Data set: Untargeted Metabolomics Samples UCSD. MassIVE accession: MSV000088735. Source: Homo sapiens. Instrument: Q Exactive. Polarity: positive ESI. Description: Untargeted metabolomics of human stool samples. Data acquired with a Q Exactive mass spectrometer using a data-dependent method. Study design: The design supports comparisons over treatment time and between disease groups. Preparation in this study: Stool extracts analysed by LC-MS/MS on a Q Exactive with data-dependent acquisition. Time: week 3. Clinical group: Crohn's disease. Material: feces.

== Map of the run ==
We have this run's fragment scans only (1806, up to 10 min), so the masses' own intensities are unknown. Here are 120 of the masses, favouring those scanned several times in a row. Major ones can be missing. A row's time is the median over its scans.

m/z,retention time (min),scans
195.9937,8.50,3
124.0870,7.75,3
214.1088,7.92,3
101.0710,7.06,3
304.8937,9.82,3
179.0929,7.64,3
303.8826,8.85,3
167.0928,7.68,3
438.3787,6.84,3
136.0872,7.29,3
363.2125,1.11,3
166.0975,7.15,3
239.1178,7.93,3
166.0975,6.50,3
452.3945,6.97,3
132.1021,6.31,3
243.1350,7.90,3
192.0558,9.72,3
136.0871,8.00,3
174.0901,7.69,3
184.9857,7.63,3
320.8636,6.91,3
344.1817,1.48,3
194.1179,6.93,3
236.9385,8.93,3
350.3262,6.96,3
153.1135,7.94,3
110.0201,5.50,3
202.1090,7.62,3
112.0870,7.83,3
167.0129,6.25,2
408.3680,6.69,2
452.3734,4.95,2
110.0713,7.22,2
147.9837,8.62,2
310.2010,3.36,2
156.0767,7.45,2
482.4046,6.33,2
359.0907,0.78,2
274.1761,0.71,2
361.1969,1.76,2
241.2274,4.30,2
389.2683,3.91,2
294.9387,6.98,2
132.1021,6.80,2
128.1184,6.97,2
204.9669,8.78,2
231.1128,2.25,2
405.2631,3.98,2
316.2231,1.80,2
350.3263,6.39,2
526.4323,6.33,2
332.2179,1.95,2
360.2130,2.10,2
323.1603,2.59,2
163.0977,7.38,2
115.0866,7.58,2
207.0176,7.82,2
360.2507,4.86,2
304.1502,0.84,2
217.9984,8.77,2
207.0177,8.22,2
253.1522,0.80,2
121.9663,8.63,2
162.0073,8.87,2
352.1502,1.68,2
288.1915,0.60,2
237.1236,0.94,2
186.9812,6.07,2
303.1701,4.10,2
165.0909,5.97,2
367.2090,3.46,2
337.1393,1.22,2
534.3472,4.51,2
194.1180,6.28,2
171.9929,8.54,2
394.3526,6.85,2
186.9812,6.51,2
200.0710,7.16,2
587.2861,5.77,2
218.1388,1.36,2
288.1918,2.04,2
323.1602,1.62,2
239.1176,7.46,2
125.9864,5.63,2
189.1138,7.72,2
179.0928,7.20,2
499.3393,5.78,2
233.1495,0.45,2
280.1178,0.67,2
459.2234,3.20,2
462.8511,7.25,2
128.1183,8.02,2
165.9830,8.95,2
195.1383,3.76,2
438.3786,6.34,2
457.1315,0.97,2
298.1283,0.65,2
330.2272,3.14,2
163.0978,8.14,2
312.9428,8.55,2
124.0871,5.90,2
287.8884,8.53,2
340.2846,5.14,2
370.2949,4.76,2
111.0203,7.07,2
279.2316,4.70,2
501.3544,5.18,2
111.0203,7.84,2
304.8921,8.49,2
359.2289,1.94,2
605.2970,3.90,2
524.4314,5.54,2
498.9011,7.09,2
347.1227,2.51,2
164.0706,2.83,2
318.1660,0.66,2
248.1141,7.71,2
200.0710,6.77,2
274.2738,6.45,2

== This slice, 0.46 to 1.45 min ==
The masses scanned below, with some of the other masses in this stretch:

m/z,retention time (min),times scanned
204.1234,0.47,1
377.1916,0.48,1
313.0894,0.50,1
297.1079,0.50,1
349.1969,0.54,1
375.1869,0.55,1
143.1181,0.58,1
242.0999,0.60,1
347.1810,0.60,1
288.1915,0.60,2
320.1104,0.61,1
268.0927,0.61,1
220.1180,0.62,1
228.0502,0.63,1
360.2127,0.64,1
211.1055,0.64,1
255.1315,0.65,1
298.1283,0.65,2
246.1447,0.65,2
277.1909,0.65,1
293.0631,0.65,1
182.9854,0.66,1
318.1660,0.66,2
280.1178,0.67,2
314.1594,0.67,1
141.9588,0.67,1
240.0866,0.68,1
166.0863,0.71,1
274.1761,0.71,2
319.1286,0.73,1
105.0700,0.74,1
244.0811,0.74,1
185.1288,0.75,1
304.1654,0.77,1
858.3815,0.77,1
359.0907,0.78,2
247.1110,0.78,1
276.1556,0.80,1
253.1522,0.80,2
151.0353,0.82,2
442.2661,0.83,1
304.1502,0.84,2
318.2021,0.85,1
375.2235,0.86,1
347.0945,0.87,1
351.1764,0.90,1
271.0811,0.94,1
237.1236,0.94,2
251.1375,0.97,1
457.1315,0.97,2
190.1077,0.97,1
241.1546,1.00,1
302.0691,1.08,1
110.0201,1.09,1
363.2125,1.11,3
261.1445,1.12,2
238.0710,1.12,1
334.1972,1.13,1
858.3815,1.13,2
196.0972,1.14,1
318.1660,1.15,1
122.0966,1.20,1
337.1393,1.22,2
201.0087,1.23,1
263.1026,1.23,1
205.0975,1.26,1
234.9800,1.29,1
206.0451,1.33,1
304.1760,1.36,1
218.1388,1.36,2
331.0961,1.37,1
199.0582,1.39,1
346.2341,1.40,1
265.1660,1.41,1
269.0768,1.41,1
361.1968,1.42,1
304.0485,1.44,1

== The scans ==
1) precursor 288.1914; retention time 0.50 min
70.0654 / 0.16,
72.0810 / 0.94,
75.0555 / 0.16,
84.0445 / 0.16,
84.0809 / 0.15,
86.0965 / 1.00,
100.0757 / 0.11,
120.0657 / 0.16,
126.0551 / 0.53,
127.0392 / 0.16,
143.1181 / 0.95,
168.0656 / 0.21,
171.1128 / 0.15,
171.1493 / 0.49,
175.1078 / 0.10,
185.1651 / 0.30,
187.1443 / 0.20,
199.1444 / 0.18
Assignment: Ion C13H26N3O4+, likely [M+H]+ of C13H25N3O4; structure open.
Peak formulas, by exact mass: 70.0654 C4H8N+ | 72.0810 C4H10N+ | 75.0555 C2H7N2O+ | 84.0445 C4H6NO+ | 84.0809 C5H10N+ | 86.0965 C5H12N+ | 100.0757 C5H10NO+ | 120.0657 C4H10NO3+ | 126.0551 C6H8NO2+ | 127.0392 C6H7O3+ | 143.1181 C7H15N2O+ | 171.1128 C8H15N2O2+ | 171.1493 C9H19N2O+ | 175.1078 C7H15N2O3+ | 185.1651 C10H21N2O+ | 187.1443 C9H19N2O2+ | 199.1444 C10H19N2O2+
Structure candidates for C13H25N3O4 [M+H]+, most likely first: 34% Gly-Ile-Val, CCC(C)C(NC(=O)CN)C(=O)NC(C(=O)O)C(C)C | 6% Ile-Gly-Val, CCC(C)C(N)C(=O)NCC(=O)NC(C(=O)O)C(C)C | 5% Gly-Leu-Val, CC(C)CC(NC(=O)CN)C(=O)NC(C(=O)O)C(C)C | 4% Leu-Gly-Val, CC(C)CC(N)C(=O)NCC(=O)NC(C(=O)O)C(C)C | 3% Ala-Val-Val, CC(N)C(=O)NC(C(=O)NC(C(=O)O)C(C)C)C(C)C | 48% none of these

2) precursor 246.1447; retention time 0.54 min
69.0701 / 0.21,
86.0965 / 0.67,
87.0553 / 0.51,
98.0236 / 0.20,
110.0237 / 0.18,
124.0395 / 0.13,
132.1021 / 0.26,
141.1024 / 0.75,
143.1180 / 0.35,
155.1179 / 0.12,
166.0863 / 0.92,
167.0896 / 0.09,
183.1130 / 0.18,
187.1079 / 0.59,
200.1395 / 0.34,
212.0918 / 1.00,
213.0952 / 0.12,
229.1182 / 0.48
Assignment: Ion C10H20N3O4+, likely [M+H]+ of C10H19N3O4; structure open. Class: Carboxylic acids and derivatives.
Peak formulas, by exact mass: 69.0701 C5H9+ | 86.0965 C5H12N+ | 87.0553 C3H7N2O+ | 98.0236 C4H4NO2+ | 110.0237 C5H4NO2+ | 124.0395 C6H6NO2+ | 132.1021 C6H14NO2+ | 141.1024 C7H13N2O+ | 143.1180 C7H15N2O+ | 155.1179 C8H15N2O+ | 166.0863 C9H12NO2+ | 183.1130 C9H15N2O2+ | 187.1079 C8H15N2O3+ | 200.1395 C9H18N3O2+ | 229.1182 C10H17N2O4+
Structure candidates for C10H19N3O4 [M+H]+, most likely first: 18% Asparaginyl-Isoleucine, CCC(C)C(NC(=O)C(N)CC(N)=O)C(=O)O | 4% Asn-Leu, CC(C)CC(NC(=O)C(N)CC(N)=O)C(=O)O | 78% none of these

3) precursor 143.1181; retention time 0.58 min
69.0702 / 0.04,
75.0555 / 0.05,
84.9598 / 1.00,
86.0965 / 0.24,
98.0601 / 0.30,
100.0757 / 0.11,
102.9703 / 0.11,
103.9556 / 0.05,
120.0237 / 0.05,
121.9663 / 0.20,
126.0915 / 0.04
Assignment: Tentative composition C7H15N2O+. Some main peaks are unassigned, so the spectrum may be mixed.

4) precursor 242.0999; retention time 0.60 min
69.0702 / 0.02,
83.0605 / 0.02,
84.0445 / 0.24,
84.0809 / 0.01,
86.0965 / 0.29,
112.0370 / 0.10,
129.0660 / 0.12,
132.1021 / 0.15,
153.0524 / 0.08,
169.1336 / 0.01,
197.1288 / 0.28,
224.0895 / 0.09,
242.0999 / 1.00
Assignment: [M+Na]+ of C9H17NO5; best candidate, uncertain: pantothenic acid, CC(C)(CO)C(O)C(=O)NCCC(=O)O.
Peak formulas, by exact mass: 69.0702 C5H9+ | 84.0445 C4H6NO+ | 84.0809 C5H10N+ | 86.0965 C5H12N+ | 112.0370 C3H7NNaO2+ | 132.1021 C6H14NO2+ | 153.0524 C6H10NaO3+ | 224.0895 C9H15NNaO4+ | 242.0999 C9H17NNaO5+ (precursor)
Structure candidates for C9H17NO5 [M+Na]+, most likely first: 60% pantothenic acid, CC(C)(CO)C(O)C(=O)NCCC(=O)O | 40% none of these

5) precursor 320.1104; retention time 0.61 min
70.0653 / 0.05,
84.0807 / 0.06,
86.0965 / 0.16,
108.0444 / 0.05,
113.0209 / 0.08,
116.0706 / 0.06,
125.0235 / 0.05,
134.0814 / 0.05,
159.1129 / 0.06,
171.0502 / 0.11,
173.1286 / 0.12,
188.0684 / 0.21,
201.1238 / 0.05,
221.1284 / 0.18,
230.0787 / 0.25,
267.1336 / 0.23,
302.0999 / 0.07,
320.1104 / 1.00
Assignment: Ion C14H19NNaO6+, likely [M+Na]+ of C14H19NO6; structure open.
Peak formulas, by exact mass: 70.0653 C4H8N+ | 84.0807 C5H10N+ | 86.0965 C5H12N+ | 108.0444 C6H6NO+ | 113.0209 C3H6NaO3+ | 116.0706 C5H10NO2+ | 125.0235 C6H5O3+ | 134.0814 C5H12NO3+ | 188.0684 C9H11NNaO2+ | 230.0787 C11H13NNaO3+ | 302.0999 C14H17NNaO5+ | 320.1104 C14H19NNaO6+ (precursor)

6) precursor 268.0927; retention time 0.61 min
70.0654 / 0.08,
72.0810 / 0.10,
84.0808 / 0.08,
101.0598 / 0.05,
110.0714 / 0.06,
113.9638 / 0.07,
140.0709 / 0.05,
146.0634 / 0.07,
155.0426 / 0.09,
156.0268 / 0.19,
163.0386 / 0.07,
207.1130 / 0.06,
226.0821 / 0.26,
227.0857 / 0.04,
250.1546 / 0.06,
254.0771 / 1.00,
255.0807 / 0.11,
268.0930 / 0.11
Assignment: Neutral losses: C2H2O to 226.0821. Low-mass fragments fit 140.0709 C7H10NO2+, 110.0714 C5H8N3+, 101.0598 C5H9O2+, 84.0808 C5H10N+, 72.0810 C4H10N+, 70.0654 C4H8N+. Formula candidates: C11H14N3O5+ 0.35.

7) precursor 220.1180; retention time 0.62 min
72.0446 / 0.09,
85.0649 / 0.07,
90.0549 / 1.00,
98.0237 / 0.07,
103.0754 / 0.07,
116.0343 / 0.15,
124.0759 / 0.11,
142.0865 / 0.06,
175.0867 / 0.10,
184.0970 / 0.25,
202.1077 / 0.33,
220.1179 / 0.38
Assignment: Elutes with scan 4, and together they fit one molecule, C9H17NO5, as [M+Na]+ there and [M+H]+ here. Neutral formula C9H17NO5 ([M+H]+); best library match pantothenic acid, SMILES CC(C)(CO)C(O)C(=O)NCCC(=O)O. Belongs to Organic oxygen compounds > Organooxygen compounds.
Peak formulas, by exact mass: 72.0446 C3H6NO+ | 85.0649 C5H9O+ | 90.0549 C3H8NO2+ | 98.0237 C4H4NO2+ | 103.0754 C5H11O2+ from *C(O)C(C)(C)CO | 116.0343 C4H6NO3+ from *C(=O)NCCC(=O)O | 124.0759 C7H10NO+ | 142.0865 C7H12NO2+ | 184.0970 C9H14NO3+ | 202.1077 C9H16NO4+ | 220.1179 C9H18NO5+ (precursor)

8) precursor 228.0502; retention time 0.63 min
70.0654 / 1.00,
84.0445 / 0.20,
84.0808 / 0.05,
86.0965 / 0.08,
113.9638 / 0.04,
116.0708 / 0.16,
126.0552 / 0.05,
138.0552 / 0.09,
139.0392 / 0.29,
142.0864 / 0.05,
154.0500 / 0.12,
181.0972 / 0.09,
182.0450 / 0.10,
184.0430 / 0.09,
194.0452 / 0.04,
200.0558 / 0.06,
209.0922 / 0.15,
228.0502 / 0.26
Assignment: The ion is C9H10NO6+.

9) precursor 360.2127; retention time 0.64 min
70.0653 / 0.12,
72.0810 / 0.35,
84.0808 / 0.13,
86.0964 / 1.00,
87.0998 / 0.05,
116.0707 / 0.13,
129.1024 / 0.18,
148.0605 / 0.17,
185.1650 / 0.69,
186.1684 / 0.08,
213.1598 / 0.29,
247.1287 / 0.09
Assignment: Ion C16H30N3O6+, likely [M+H]+ of C16H29N3O6; structure open. Class: Polypeptides.
Peak formulas, by exact mass: 70.0653 C4H8N+ | 72.0810 C4H10N+ | 84.0808 C5H10N+ | 86.0964 C5H12N+ | 116.0707 C5H10NO2+ | 129.1024 C6H13N2O+ | 148.0605 C5H10NO4+ | 185.1650 C10H21N2O+ | 213.1598 C11H21N2O2+ | 247.1287 C10H19N2O5+
Structure candidates for C16H29N3O6 [M+H]+, most likely first: 6% Val-Ile-Glu, CCC(C)C(NC(=O)C(N)C(C)C)C(=O)NC(CCC(=O)O)C(=O)O | 4% Leu-Val-Glu, CC(C)CC(N)C(=O)NC(C(=O)NC(CCC(=O)O)C(=O)O)C(C)C | 4% Ile-Val-Glu, CCC(C)C(N)C(=O)NC(C(=O)NC(CCC(=O)O)C(=O)O)C(C)C | 86% none of these

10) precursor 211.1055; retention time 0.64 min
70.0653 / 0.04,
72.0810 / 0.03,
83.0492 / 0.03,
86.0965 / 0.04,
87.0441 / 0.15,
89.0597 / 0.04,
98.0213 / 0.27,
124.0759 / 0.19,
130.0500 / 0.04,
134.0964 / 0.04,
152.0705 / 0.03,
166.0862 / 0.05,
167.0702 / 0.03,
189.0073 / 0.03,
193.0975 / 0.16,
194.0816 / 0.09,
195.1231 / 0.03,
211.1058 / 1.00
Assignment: Ion C8H16N2NaO3+, likely [M+Na]+ of C8H16N2O3; structure open. Class: Carboxylic acids and derivatives. This scan alone may not settle the call.
Peak formulas, by exact mass: 70.0653 C4H8N+ | 72.0810 C4H10N+ | 83.0492 C5H7O+ | 86.0965 C5H12N+ | 87.0441 C4H7O2+ | 89.0597 C4H9O2+ | 98.0213 C2H5NNaO2+ | 124.0759 C7H10NO+ | 130.0500 C5H8NO3+ | 152.0705 C8H10NO2+ | 211.1058 C8H16N2NaO3+ (precursor)

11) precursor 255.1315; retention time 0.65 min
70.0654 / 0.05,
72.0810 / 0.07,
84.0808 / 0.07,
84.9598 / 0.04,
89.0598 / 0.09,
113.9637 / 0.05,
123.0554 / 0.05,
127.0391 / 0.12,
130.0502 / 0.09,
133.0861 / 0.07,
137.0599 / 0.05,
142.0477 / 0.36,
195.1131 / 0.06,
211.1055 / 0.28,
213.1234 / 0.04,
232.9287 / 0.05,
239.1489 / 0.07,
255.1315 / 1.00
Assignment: Ion C10H20N2NaO4+, likely [M+Na]+ of C10H20N2O4; structure open.
Peak formulas, by exact mass: 70.0654 C4H8N+ | 72.0810 C4H10N+ | 84.0808 C5H10N+ | 89.0598 C4H9O2+ | 123.0554 C6H7N2O+ | 127.0391 C6H7O3+ | 130.0502 C5H8NO3+ | 133.0861 C6H13O3+ | 137.0599 C8H9O2+ | 142.0477 C4H9NNaO3+ | 195.1131 C10H15N2O2+ | 211.1055 C8H16N2NaO3+ | 213.1234 C10H17N2O3+ | 255.1315 C10H20N2NaO4+ (precursor)

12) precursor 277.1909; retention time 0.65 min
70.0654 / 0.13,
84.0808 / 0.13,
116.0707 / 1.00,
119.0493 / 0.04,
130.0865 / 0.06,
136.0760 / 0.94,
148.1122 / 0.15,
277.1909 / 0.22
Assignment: Tentative composition C16H25N2O2+. This scan alone may not settle the call.
Peak formulas, by exact mass: 70.0654 C4H8N+ | 84.0808 C5H10N+ | 116.0707 C5H10NO2+ | 119.0493 C8H7O+ | 130.0865 C6H12NO2+ | 136.0760 C8H10NO+ | 148.1122 C10H14N+ | 277.1909 C16H25N2O2+ (precursor)

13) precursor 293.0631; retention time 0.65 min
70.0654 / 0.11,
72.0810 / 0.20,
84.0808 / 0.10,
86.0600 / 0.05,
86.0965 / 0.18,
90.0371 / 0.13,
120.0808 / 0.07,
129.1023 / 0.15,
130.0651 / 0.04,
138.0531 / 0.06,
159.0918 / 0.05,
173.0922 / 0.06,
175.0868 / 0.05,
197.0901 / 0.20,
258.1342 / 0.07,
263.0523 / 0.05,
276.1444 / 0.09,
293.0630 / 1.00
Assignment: Neutral losses: CH2O to 263.0523. Low-mass fragments fit 173.0922 C7H13N2O3+, 130.0651 C9H8N+, 129.1023 C6H13N2O+, 86.0965 C5H12N+, 86.0600 C4H8NO+, 84.0808 C5H10N+, 72.0810 C4H10N+, 70.0654 C4H8N+.

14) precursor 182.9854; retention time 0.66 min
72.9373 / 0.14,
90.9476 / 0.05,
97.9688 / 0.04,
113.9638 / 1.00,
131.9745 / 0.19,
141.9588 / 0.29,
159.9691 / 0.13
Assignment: Likely inorganic or metal-containing ion.

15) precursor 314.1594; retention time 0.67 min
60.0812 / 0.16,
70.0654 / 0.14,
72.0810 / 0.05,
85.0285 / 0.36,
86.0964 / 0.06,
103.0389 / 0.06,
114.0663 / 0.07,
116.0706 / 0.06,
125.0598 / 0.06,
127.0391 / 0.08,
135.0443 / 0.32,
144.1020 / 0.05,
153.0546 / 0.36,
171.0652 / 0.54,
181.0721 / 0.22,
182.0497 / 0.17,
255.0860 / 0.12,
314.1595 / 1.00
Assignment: Ion C15H24NO6+, likely [M+H]+ of C15H23NO6; structure open. Class: Fatty Acyls.
Peak formulas, by exact mass: 60.0812 C3H10N+ | 70.0654 C4H8N+ | 72.0810 C4H10N+ | 85.0285 C4H5O2+ | 86.0964 C5H12N+ | 103.0389 C4H7O3+ | 116.0706 C5H10NO2+ | 125.0598 C7H9O2+ | 127.0391 C6H7O3+ | 135.0443 C8H7O2+ | 144.1020 C7H14NO2+ | 153.0546 C8H9O3+ | 171.0652 C8H11O4+ | 255.0860 C12H15O6+ | 314.1595 C15H24NO6+ (precursor)

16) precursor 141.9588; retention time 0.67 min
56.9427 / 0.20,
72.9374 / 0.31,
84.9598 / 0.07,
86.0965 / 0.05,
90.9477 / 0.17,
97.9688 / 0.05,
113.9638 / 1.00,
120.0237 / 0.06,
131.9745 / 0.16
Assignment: Likely inorganic or metal-containing ion.

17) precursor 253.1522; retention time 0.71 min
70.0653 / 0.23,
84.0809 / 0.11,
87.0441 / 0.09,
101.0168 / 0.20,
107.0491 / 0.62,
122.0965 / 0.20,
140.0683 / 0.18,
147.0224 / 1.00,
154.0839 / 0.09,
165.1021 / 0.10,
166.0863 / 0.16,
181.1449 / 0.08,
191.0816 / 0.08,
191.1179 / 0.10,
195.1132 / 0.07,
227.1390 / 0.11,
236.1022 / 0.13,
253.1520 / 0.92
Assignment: Ion C11H22N2NaO3+, likely [M+Na]+ of C11H22N2O3; structure open. Class: Carboxylic acids and derivatives. This scan alone may not settle the call.
Peak formulas, by exact mass: 70.0653 C4H8N+ | 84.0809 C5H10N+ | 87.0441 C4H7O2+ | 107.0491 C7H7O+ | 122.0965 C8H12N+ | 140.0683 C5H11NNaO2+ | 154.0839 C6H13NNaO2+ | 165.1021 C9H13N2O+ | 166.0863 C9H12NO2+ | 253.1520 C11H22N2NaO3+ (precursor)
Structure candidates for C11H22N2O3 [M+Na]+, most likely first: 6% Leucylvaline, CC(C)CC(N)C(=O)NC(C(=O)O)C(C)C | 6% Valylleucine, CC(C)CC(NC(=O)C(N)C(C)C)C(=O)O | 5% ValylIsoleucine, CCC(C)C(NC(=O)C(N)C(C)C)C(=O)O | 83% none of these

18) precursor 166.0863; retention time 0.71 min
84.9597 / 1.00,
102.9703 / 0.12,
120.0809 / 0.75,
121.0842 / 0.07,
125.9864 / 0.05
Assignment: Likely Phenylalanine, NC(Cc1ccccc1)C(=O)O (C9H11NO2, [M+H]+). Some main peaks are unassigned, so the spectrum may be mixed.

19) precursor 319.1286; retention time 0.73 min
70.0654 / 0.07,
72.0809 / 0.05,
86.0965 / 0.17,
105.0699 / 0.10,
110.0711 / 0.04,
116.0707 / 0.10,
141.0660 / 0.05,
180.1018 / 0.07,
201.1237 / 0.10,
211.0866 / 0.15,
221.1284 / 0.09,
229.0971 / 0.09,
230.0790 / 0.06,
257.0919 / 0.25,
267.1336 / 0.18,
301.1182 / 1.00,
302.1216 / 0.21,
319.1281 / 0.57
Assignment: Tentative composition C16H19N2O5+. This scan alone may not settle the call.
Peak formulas, by exact mass: 70.0654 C4H8N+ | 72.0809 C4H10N+ | 86.0965 C5H12N+ | 105.0699 C8H9+ | 116.0707 C5H10NO2+ | 141.0660 C6H9N2O2+ | 180.1018 C10H14NO2+ | 211.0866 C13H11N2O+ | 221.1284 C12H17N2O2+ | 229.0971 C13H13N2O2+ | 257.0919 C14H13N2O3+ | 301.1182 C16H17N2O4+ | 319.1281 C16H19N2O5+ (precursor)
Structure candidates for C16H18N2O5 [M+H]+, most likely first: 7% OCc1cc2c([nH]c3ccccc32)c(C(O)C(O)C(O)CO)n1 | 3% 1-(1H-perimidin-2-yl)pentane-1,2,3,4,5-pentol, OCC(O)C(O)C(O)C(O)C1=Nc2cccc3cccc(c23)N1 | 90% none of these

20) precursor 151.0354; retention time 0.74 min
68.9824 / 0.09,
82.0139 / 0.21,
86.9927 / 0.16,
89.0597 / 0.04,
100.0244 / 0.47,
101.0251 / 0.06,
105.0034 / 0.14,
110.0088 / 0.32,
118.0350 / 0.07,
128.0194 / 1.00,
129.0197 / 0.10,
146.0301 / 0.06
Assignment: Likely magnesium adduct ion: MgC5H7N2O2+.

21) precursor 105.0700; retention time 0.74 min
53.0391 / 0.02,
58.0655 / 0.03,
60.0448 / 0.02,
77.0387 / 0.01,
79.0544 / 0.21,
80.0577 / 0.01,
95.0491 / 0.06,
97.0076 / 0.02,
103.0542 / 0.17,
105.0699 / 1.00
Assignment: The ion is C8H9+. Possibly formed in the source.

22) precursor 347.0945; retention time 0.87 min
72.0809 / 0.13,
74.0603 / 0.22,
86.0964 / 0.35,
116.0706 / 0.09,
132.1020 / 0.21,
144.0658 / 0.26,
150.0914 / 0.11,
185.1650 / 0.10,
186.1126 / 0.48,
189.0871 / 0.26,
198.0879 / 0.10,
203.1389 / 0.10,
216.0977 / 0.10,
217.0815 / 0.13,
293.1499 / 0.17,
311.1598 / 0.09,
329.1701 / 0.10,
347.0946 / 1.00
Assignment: Low-mass fragments fit 144.0658 C6H10NO3+, 132.1020 C6H14NO2+, 116.0706 C5H10NO2+, 86.0964 C5H12N+, 74.0603 C3H8NO+, 72.0809 C4H10N+.

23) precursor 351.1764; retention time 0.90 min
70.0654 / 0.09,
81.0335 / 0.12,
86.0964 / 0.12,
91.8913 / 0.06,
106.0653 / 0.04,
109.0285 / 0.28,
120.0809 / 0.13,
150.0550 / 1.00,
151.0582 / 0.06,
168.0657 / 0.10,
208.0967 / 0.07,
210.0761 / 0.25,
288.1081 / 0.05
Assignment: Low-mass fragments fit 120.0809 C8H10N+, 109.0285 C6H5O2+, 86.0964 C5H12N+, 81.0335 C5H5O+, 70.0654 C4H8N+.

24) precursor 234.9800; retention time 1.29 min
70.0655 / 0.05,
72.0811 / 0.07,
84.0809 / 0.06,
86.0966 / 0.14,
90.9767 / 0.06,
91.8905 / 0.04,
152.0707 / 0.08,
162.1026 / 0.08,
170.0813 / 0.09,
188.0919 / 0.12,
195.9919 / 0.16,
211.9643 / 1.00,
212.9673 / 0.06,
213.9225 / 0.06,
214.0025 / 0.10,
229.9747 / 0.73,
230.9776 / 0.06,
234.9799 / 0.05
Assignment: Likely inorganic or metal-containing ion.

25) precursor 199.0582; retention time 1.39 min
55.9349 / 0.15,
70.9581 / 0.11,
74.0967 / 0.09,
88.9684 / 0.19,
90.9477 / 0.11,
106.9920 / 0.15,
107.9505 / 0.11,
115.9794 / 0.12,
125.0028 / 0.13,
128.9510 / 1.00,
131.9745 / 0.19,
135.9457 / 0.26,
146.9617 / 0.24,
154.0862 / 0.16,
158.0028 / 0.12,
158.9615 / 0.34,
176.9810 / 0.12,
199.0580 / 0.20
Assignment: Likely inorganic or metal-containing ion.

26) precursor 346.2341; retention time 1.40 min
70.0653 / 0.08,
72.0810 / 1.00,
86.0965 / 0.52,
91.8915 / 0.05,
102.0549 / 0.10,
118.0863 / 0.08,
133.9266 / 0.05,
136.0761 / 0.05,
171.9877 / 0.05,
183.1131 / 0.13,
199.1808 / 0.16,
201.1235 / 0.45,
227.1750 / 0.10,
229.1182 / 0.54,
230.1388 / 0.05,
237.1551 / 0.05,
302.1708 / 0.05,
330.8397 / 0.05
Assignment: Tentatively Leu-Thr-Ile, CCC(C)C(NC(=O)C(NC(=O)C(N)CC(C)C)C(C)O)C(=O)O or a related isomer (C16H31N3O5, [M+H]+). Class: Polypeptides.
Peak formulas, by exact mass: 70.0653 C4H8N+ | 72.0810 C4H10N+ | 86.0965 C5H12N+ | 102.0549 C4H8NO2+ | 118.0863 C5H12NO2+ | 136.0761 C8H10NO+ | 183.1131 C9H15N2O2+ | 199.1808 C11H23N2O+ | 201.1235 C9H17N2O3+ | 227.1750 C12H23N2O2+ | 229.1182 C10H17N2O4+ | 230.1388 C11H20NO4+ | 302.1708 C13H24N3O5+

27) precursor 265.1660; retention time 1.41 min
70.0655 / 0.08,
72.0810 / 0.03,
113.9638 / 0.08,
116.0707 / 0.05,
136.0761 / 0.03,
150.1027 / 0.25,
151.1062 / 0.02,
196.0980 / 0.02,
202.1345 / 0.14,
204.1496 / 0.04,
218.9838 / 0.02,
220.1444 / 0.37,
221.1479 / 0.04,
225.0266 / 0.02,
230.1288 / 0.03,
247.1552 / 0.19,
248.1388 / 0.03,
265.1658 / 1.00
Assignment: Ion C13H21N4O2+, likely [M+H]+ of C13H20N4O2; structure open.
Peak formulas, by exact mass: 70.0655 C4H8N+ | 72.0810 C4H10N+ | 116.0707 C5H10NO2+ | 136.0761 C8H10NO+ | 150.1027 C8H12N3+ | 202.1345 C12H16N3+ | 204.1496 C12H18N3+ | 220.1444 C12H18N3O+ | 230.1288 C13H16N3O+ | 247.1552 C13H19N4O+ | 248.1388 C13H18N3O2+ | 265.1658 C13H21N4O2+ (precursor)

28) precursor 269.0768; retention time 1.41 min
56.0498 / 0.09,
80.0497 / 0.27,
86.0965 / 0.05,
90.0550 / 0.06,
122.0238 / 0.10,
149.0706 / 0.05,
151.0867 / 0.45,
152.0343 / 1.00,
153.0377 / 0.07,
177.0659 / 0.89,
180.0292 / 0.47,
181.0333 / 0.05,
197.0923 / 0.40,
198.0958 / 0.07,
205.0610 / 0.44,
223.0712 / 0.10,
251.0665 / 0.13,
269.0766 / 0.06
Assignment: Ion C11H13N2O6+, likely [M+H]+ of C11H12N2O6; structure open. Class: Carboxylic acids and derivatives.
Peak formulas, by exact mass: 56.0498 C3H6N+ | 80.0497 C5H6N+ | 90.0550 C3H8NO2+ | 122.0238 C6H4NO2+ | 149.0706 C8H9N2O+ | 151.0867 C8H11N2O+ | 152.0343 C7H6NO3+ | 177.0659 C9H9N2O2+ | 180.0292 C8H6NO4+ | 197.0923 C9H13N2O3+ | 205.0610 C10H9N2O3+ | 223.0712 C10H11N2O4+ | 251.0665 C11H11N2O5+ | 269.0766 C11H13N2O6+ (precursor)

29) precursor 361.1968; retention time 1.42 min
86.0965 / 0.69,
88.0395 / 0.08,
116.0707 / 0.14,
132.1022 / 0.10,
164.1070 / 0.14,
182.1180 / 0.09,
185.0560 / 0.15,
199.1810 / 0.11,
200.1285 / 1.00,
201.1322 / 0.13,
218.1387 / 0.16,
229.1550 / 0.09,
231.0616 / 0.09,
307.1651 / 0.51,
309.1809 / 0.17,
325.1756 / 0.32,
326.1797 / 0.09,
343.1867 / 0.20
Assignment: Ion C16H29N2O7+, likely [M+H]+ of C16H28N2O7; structure open. Class: Carboxylic acids and derivatives.
Peak formulas, by exact mass: 86.0965 C5H12N+ | 88.0395 C3H6NO2+ | 116.0707 C5H10NO2+ | 132.1022 C6H14NO2+ | 164.1070 C10H14NO+ | 182.1180 C10H16NO2+ | 185.0560 C7H9N2O4+ | 199.1810 C11H23N2O+ | 200.1285 C10H18NO3+ | 218.1387 C10H20NO4+ | 229.1550 C11H21N2O3+ | 231.0616 C8H11N2O6+ | 307.1651 C16H23N2O4+ | 325.1756 C16H25N2O5+ | 343.1867 C16H27N2O6+

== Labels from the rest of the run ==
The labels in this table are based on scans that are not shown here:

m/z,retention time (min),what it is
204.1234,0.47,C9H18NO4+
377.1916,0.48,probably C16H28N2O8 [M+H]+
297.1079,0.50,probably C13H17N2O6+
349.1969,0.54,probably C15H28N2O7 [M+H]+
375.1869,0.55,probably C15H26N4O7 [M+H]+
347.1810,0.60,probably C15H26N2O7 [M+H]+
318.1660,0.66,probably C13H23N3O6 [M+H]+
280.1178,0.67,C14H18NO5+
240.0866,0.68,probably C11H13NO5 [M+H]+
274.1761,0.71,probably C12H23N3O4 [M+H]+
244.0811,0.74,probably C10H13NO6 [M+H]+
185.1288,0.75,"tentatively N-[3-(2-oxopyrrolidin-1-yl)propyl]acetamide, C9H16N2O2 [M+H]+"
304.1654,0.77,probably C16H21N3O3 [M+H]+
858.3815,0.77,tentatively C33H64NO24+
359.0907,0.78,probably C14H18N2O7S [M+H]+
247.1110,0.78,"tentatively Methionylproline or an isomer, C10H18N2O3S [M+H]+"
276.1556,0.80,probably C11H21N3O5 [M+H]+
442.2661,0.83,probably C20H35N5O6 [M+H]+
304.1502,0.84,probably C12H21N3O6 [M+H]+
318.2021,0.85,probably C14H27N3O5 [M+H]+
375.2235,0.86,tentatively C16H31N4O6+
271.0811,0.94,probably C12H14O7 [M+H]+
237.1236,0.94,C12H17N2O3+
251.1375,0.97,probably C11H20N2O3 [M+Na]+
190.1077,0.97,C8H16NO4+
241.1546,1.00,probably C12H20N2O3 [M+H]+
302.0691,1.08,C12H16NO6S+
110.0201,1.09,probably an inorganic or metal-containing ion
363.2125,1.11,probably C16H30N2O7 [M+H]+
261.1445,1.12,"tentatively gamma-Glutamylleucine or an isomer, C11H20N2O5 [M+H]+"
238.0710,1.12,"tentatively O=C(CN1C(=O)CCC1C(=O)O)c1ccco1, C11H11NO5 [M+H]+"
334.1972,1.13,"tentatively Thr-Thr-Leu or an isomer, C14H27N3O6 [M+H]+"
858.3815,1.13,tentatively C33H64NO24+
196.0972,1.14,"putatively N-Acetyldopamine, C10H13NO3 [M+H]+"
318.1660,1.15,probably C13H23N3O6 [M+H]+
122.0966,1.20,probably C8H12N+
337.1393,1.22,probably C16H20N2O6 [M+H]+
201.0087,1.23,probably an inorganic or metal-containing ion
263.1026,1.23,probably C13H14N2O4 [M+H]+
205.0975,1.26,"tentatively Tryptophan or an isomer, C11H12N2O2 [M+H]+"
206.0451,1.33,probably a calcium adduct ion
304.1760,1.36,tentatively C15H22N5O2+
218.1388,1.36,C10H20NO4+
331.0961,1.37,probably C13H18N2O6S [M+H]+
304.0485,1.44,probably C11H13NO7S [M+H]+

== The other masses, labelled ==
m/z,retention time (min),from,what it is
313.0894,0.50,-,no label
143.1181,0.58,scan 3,tentatively C7H15N2O+ (the spectrum may be mixed)
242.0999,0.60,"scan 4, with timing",probably [M+Na]+ of the molecule that gives 220.1180 (putatively pantothenic acid)
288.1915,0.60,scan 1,probably C13H25N3O4 [M+H]+
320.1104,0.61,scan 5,probably C14H19NO6 [M+Na]+
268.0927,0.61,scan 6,no label
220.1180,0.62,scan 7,"putatively pantothenic acid, C9H17NO5 [M+H]+"
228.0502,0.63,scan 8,probably C9H10NO6+
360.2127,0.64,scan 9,probably C16H29N3O6 [M+H]+
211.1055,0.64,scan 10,probably C8H16N2O3 [M+Na]+
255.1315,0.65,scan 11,probably C10H20N2O4 [M+Na]+
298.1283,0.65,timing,probably [M+H]+ of the molecule that gives 320.1104 (C14H19NO6)
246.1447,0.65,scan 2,probably C10H19N3O4 [M+H]+
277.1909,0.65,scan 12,tentatively C16H25N2O2+
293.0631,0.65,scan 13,no label
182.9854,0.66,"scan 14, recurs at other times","probably an inorganic or metal-containing ion (perhaps background, or a peak's tail)"
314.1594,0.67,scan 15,probably C15H23NO6 [M+H]+
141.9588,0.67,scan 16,probably an inorganic or metal-containing ion
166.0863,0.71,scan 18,"likely Phenylalanine, C9H11NO2 [M+H]+ (the spectrum may be mixed)"
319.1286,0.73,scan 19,tentatively C16H19N2O5+
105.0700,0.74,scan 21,probably C8H9+
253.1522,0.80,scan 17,probably C11H22N2O3 [M+Na]+
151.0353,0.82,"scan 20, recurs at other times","probably a magnesium adduct ion (perhaps background, or a peak's tail)"
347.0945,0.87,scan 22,no label
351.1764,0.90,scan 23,no label
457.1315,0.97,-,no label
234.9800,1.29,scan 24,probably an inorganic or metal-containing ion
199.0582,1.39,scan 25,probably an inorganic or metal-containing ion
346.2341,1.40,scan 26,"tentatively Leu-Thr-Ile or an isomer, C16H31N3O5 [M+H]+"
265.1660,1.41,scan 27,probably C13H20N4O2 [M+H]+
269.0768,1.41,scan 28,probably C11H12N2O6 [M+H]+
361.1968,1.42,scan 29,probably C16H28N2O7 [M+H]+

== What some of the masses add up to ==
- At 0.61 min, 2 masses probably come from one molecule, C14H19NO6: 320.1104 [M+Na]+ and 298.1283 [M+H]+.
- At 0.62 min, 2 masses probably come from one molecule, putatively pantothenic acid (C9H17NO5): 220.1180 [M+H]+ and 242.0999 [M+Na]+.